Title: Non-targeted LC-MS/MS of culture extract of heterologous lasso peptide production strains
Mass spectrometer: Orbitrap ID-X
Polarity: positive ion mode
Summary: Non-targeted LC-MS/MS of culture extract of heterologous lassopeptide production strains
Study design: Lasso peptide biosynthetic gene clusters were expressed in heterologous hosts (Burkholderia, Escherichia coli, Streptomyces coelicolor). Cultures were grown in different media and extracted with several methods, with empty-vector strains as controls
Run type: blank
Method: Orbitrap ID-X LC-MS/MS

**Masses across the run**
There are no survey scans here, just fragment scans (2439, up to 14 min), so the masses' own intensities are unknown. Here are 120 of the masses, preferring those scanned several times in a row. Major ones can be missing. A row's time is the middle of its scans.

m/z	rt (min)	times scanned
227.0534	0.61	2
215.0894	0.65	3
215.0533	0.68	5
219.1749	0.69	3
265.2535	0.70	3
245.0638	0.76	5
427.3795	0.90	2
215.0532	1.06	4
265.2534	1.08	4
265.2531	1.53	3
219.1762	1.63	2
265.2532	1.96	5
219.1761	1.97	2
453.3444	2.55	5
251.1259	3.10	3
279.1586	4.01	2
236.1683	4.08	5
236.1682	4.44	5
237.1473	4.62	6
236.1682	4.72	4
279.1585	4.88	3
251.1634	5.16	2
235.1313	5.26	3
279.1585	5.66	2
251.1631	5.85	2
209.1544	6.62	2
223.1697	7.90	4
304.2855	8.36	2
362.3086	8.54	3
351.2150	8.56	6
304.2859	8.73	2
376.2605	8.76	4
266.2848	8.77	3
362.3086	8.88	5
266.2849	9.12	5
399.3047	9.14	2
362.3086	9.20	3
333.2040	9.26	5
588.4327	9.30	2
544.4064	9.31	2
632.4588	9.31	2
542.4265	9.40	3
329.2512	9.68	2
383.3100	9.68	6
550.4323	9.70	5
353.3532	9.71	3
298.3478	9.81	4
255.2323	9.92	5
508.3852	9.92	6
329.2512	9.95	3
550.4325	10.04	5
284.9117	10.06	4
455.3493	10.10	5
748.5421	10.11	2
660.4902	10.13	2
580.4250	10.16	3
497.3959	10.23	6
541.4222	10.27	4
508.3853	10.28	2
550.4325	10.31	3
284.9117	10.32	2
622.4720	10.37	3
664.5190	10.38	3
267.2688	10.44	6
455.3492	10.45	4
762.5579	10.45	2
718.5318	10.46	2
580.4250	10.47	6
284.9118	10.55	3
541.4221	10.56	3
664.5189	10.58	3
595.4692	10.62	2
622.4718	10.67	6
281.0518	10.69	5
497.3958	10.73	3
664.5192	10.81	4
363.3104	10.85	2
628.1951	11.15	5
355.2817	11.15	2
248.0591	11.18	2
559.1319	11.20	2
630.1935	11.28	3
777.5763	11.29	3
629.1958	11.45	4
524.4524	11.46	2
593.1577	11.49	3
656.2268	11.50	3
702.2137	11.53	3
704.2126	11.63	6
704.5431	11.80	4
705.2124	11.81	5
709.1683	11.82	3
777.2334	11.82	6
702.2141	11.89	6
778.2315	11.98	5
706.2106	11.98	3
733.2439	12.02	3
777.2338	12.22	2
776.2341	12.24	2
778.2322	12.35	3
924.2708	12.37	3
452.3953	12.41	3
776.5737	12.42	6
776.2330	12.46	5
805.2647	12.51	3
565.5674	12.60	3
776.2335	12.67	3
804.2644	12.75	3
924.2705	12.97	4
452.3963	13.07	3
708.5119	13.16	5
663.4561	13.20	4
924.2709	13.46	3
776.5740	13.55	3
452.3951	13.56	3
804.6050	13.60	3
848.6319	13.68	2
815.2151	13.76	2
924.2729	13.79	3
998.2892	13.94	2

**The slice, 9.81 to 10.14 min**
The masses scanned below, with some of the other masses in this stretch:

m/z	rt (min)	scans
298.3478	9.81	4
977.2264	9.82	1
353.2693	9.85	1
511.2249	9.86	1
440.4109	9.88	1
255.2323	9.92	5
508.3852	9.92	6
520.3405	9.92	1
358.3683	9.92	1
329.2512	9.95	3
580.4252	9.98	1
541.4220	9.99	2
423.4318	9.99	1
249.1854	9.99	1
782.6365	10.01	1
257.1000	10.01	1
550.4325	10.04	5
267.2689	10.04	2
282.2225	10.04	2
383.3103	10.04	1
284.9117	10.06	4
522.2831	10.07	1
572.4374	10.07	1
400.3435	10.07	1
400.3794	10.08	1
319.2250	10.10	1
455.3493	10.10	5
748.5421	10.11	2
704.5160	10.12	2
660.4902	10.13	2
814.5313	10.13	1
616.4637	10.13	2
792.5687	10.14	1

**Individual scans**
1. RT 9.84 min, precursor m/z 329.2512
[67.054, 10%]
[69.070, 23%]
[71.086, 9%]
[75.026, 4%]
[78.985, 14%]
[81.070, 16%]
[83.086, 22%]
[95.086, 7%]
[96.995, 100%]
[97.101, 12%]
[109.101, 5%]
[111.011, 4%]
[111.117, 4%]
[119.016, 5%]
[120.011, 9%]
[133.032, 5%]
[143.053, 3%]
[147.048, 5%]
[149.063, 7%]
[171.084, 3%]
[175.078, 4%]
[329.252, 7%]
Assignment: Low-mass fragments fit 109.101 C8H13+, 97.101 C7H13+, 95.086 C7H11+, 83.086 C6H11+, 81.070 C6H9+, 71.086 C5H11+, 69.070 C5H9+, 67.054 C5H7+.

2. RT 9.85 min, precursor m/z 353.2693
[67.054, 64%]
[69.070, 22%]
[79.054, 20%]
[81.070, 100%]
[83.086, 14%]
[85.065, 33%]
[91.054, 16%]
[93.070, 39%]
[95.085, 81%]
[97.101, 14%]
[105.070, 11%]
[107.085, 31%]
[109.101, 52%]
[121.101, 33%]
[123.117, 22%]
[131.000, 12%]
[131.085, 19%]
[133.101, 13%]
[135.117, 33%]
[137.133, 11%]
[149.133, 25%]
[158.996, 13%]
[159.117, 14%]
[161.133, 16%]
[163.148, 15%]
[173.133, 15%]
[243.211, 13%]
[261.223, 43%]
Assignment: A weak lead: MG 18:3, C21H36O4, [M+H]+. Confidence 0.56.
Peak assignments:
261.223 C18H29O+
243.211 C18H27+
173.133 C13H17+
163.148 C12H19+
161.133 C12H17+
159.117 C12H15+
149.133 C11H17+
137.133 C10H17+
135.117 C10H15+
131.085 C10H11+
123.117 C9H15+
121.101 C9H13+
109.101 C8H13+
107.085 C8H11+
105.070 C8H9+
97.101 C7H13+
95.085 C7H11+
93.070 C7H9+
91.054 C7H7+
85.065 C5H9O+
83.086 C6H11+
81.070 C6H9+
79.054 C6H7+
69.070 C5H9+
67.054 C5H7+

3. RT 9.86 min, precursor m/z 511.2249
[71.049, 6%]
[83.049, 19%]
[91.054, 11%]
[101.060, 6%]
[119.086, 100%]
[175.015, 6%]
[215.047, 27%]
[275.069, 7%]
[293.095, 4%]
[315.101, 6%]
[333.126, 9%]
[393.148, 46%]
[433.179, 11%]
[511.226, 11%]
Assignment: Tentative composition C29H36O6P+. Confidence 0.78.
Peak assignments:
511.226 C29H36O6P+ (precursor)
433.179 C23H30O6P+
333.126 C18H22O4P+
215.047 C9H12O4P+
175.015 C6H8O4P+
119.086 C9H11+
101.060 C5H9O2+
91.054 C7H7+
83.049 C5H7O+
71.049 C4H7O+
Candidates for C29H35O6P [M+H]+, with the chance of each:
0.10 CC(C)(c1ccccc1)c1ccc(OP2(=O)OCC(CO)(CO)CO2)c(C(C)(C)c2ccccc2)c1 (in silico)
0.90 other

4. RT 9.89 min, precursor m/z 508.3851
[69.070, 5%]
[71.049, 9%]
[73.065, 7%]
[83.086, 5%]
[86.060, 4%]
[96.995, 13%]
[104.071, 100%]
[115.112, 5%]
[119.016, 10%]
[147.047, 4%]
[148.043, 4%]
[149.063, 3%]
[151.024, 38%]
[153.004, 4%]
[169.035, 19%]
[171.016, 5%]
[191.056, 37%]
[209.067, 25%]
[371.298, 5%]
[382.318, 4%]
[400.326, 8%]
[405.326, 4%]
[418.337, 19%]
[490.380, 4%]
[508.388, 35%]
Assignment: Low-mass fragments fit 104.071 C4H10NO2+, 69.070 C5H9+.

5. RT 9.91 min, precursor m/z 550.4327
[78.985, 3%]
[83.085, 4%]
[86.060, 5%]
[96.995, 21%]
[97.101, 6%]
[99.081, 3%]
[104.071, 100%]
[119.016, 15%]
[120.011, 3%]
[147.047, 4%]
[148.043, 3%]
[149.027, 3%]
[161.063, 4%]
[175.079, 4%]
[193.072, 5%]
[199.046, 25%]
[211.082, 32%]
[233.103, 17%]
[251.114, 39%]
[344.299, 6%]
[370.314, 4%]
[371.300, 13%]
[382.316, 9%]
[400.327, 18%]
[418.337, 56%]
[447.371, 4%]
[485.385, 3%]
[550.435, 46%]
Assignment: Low-mass fragments fit 104.071 C4H10NO2+, 97.101 C7H13+.

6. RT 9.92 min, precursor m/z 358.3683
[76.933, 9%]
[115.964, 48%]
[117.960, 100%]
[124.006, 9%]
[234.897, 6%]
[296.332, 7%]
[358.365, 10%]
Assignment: Tentative composition C22H48NO2+. Much of the strong signal is not assigned to this ion.

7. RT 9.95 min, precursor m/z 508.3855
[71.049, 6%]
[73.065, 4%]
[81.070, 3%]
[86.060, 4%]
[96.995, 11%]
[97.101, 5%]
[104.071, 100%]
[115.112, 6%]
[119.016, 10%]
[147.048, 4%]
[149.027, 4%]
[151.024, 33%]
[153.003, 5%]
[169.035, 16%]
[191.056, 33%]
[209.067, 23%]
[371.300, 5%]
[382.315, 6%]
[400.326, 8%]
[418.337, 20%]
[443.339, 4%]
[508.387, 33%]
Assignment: Candidate ion formulas, none certain: C27H58NO3S2+, score 0.25. Low-mass fragments fit 104.071 C4H10NO2+.

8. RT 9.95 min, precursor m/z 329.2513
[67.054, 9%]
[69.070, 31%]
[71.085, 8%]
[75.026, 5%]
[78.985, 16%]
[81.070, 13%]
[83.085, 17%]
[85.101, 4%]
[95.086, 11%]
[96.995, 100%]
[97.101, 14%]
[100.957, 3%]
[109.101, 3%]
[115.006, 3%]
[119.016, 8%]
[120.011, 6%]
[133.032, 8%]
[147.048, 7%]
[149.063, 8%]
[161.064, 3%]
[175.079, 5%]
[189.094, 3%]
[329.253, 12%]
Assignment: Low-mass fragments fit 97.101 C7H13+, 95.086 C7H11+, 83.085 C6H11+, 81.070 C6H9+, 71.085 C5H11+, 69.070 C5H9+, 67.054 C5H7+.

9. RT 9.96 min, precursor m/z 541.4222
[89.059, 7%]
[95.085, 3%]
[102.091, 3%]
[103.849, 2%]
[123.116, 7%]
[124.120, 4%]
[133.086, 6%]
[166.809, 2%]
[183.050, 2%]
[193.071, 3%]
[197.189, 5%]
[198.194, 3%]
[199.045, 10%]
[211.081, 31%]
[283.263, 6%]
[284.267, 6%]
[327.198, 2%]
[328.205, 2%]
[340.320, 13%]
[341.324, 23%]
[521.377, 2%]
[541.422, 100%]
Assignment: Low-mass fragments fit 123.116 C9H15+, 95.085 C7H11+, 89.059 C4H9O2+. Often a marker: 89.059 (polyethylene glycol unit); isomers are possible.

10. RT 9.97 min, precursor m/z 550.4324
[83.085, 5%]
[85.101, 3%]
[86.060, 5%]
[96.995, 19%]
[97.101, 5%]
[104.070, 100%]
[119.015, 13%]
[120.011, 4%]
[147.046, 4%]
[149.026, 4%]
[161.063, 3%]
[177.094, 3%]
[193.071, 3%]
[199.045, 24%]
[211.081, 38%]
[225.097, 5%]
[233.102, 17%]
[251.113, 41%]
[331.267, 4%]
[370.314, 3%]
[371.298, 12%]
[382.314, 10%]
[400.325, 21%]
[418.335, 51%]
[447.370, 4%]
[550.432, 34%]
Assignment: Candidate ion formulas, none certain: C30H64NO3S2+, score 0.12. Low-mass fragments fit 104.070 C4H10NO2+, 86.060 C4H8NO+, 83.085 C6H11+.

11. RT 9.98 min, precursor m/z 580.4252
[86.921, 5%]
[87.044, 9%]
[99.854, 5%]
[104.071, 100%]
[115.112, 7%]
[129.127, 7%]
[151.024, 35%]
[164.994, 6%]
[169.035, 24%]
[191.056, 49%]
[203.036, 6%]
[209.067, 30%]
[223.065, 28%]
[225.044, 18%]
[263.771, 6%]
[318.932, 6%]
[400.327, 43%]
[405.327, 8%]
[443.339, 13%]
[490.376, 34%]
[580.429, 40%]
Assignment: Low-mass fragments fit 104.071 C4H10NO2+, 87.044 C4H7O2+.

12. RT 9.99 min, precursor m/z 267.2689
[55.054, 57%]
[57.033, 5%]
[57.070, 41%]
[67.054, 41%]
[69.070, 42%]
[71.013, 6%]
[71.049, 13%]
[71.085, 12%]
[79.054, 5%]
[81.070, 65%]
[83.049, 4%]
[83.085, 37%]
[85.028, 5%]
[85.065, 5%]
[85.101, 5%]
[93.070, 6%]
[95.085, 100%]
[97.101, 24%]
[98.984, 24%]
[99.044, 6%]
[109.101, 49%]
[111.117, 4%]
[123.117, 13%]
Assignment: A weak lead: FOH 18:2, C18H34O, [M+H]+. Confidence 0.53.
Peak assignments:
123.117 C9H15+
109.101 C8H13+
97.101 C7H13+
95.085 C7H11+
93.070 C7H9+
85.101 C6H13+
85.065 C5H9O+
83.085 C6H11+
81.070 C6H9+
79.054 C6H7+
71.085 C5H11+
71.049 C4H7O+
69.070 C5H9+
67.054 C5H7+
57.070 C4H9+
57.033 C3H5O+
55.054 C4H7+

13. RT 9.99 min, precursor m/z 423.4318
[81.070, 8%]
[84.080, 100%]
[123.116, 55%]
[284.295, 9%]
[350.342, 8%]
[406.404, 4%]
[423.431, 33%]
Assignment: [M+H]+ of C27H54N2O; probably N-(2,2,6,6-tetramethylpiperidin-4-yl)octadecanamide, CCCCCCCCCCCCCCCCCC(=O)NC1CC(C)(C)NC(C)(C)C1 or a near isomer. Confidence 0.72. Likely class: Fatty Acyls.
Peak assignments:
423.431 C27H55N2O+ (precursor)
350.342 C23H44NO+
284.295 C18H38NO+
123.116 C9H15+
84.080 C5H10N+
81.070 C6H9+

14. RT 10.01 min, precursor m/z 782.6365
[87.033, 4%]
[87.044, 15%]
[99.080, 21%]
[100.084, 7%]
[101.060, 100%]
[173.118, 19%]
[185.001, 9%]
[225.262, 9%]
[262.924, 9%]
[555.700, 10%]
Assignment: Low-mass fragments fit 173.118 C9H17O3+, 87.044 C4H7O2+.

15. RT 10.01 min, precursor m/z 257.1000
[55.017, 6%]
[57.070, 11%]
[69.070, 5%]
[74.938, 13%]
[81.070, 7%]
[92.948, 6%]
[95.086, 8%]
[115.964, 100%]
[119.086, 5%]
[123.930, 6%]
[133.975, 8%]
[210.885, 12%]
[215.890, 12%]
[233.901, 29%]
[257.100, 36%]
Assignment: Tentative composition C11H14N4NaO2+. Another ion of the same compound would help confirm this. Much of the strong signal is not assigned to this ion.

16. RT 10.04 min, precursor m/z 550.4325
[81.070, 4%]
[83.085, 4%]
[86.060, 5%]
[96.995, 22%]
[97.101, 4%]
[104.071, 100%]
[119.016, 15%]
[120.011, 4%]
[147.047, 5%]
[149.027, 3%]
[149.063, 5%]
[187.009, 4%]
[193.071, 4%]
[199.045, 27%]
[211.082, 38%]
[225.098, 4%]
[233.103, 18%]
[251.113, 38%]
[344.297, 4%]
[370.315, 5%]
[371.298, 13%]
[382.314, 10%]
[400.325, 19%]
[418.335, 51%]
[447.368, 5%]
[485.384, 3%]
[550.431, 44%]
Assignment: Candidate ion formulas, none certain: C30H64NO3S2+, score 0.62. The first would be C30H63NO3S2 as [M+H]+. Under C30H64NO3S2+: fragment formulas: 447.368 C26H55OS2+, 418.335 C23H48NO3S+, 400.325 C23H46NO2S+, 371.298 C22H43O2S+, 370.315 C22H44NOS+, 344.297 C20H42NOS+, 251.113 C11H23O2S2+, 233.103 C11H21OS2+, 211.082 C8H19O2S2+, 199.045 C6H15O3S2+, 193.071 C8H17OS2+, 149.063 C6H13O2S+, 147.047 C6H11O2S+, 119.016 C4H7O2S+, 104.071 C4H10NO2+, 97.101 C7H13+, 96.995 CH5O3S+, 86.060 C4H8NO+, 83.085 C6H11+.

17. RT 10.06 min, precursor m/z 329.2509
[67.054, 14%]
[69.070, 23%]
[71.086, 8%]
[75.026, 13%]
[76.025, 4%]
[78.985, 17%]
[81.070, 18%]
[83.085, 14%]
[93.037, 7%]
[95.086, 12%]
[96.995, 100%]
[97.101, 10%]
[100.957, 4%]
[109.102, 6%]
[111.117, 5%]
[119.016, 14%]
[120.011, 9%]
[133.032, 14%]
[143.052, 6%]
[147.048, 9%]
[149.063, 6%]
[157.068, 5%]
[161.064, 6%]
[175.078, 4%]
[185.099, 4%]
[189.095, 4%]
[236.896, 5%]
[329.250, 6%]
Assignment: Low-mass fragments fit 109.102 C8H13+, 97.101 C7H13+, 95.086 C7H11+, 83.085 C6H11+, 81.070 C6H9+, 71.086 C5H11+, 69.070 C5H9+, 67.054 C5H7+.

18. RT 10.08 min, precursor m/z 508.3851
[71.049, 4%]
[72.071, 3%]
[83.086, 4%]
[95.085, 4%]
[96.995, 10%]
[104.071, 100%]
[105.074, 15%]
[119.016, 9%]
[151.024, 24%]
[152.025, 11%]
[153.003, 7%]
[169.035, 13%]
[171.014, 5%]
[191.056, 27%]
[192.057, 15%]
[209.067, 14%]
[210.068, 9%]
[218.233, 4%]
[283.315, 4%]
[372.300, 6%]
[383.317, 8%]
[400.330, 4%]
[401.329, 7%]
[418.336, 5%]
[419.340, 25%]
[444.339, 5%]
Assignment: Candidate ion formulas, none certain: C26H54NO8+, score 0.43. Low-mass fragments fit 104.071 C4H10NO2+.

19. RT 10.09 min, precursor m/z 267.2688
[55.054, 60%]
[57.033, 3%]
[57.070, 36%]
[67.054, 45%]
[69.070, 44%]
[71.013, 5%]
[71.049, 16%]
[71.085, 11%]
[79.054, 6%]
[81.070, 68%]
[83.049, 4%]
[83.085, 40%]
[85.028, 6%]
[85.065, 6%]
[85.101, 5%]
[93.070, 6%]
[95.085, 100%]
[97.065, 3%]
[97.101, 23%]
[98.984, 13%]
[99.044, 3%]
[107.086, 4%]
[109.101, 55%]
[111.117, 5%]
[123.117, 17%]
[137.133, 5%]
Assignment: A weak lead: FOH 18:2, C18H34O, [M+H]+. Confidence 0.53.
Peak assignments:
137.133 C10H17+
123.117 C9H15+
111.117 C8H15+
109.101 C8H13+
97.101 C7H13+
95.085 C7H11+
93.070 C7H9+
85.101 C6H13+
85.065 C5H9O+
83.085 C6H11+
81.070 C6H9+
79.054 C6H7+
71.085 C5H11+
71.049 C4H7O+
69.070 C5H9+
67.054 C5H7+
57.070 C4H9+
55.054 C4H7+

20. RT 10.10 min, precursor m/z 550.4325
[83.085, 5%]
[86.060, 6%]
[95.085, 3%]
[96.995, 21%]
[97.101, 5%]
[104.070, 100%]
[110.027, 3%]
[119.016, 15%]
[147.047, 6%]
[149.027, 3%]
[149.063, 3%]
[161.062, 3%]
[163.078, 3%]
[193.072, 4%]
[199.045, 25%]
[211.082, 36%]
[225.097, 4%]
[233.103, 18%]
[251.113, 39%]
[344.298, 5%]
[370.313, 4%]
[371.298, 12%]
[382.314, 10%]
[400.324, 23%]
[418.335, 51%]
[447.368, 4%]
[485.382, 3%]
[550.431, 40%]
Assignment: Candidate ion formulas, none certain: C30H64NO3S2+, score 0.14. Low-mass fragments fit 104.070 C4H10NO2+, 97.101 C7H13+, 86.060 C4H8NO+.

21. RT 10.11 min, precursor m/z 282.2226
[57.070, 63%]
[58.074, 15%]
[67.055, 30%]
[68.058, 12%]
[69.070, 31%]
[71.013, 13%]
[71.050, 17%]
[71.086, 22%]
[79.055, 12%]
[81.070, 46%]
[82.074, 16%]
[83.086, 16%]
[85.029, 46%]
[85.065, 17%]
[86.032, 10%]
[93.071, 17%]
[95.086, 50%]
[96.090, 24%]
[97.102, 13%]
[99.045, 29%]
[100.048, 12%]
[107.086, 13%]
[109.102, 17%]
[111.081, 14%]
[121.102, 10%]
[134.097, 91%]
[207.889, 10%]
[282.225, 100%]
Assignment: Candidate ion formulas, none certain: C20H28N+, score 0.76. The first would be C20H27N as [M+H]+. Under C20H28N+: peaks explained: 134.097 C9H12N+, 121.102 C9H13+, 109.102 C8H13+, 107.086 C8H11+, 97.102 C7H13+, 95.086 C7H11+, 93.071 C7H9+, 83.086 C6H11+, 81.070 C6H9+, 79.055 C6H7+, 71.086 C5H11+, 69.070 C5H9+, 67.055 C5H7+, 57.070 C4H9+.

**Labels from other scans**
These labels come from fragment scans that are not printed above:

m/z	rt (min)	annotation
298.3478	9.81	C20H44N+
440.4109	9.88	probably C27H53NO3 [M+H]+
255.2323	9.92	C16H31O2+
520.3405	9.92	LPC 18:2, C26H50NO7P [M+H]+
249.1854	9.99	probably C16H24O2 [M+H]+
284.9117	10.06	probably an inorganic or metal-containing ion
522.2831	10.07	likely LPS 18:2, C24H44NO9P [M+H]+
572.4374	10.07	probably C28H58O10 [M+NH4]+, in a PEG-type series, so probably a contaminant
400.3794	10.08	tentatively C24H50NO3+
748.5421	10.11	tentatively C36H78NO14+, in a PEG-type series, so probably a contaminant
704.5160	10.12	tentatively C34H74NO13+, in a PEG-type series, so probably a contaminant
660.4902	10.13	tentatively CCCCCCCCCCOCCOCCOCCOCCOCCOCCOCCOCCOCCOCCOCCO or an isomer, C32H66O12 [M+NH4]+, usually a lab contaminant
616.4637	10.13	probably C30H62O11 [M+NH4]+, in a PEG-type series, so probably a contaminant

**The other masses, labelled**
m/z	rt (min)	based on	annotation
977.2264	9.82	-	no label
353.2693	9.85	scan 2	tentatively MG 18:3, C21H36O4 [M+H]+
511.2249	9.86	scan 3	tentatively C29H36O6P+
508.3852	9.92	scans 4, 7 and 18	no label
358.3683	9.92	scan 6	tentatively C22H48NO2+ (the spectrum may be mixed)
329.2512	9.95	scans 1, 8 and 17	no label
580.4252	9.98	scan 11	no label
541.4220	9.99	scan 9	no label
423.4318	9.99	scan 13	likely N-(2,2,6,6-tetramethylpiperidin-4-yl)octadecanamide or an isomer, C27H54N2O [M+H]+, usually a lab contaminant
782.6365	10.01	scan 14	no label
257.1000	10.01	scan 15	tentatively C11H14N4NaO2+ (the spectrum may be mixed)
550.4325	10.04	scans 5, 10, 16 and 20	no label
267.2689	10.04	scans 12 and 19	tentatively FOH 18:2, C18H34O [M+H]+
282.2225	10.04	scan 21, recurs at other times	no label (perhaps background, or a peak's tail)
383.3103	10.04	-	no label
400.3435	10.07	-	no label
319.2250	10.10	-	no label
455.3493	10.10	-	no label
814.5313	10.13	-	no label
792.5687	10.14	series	likely a PEG-type polymer or detergent, one of a series 44.026 Da apart in neutral mass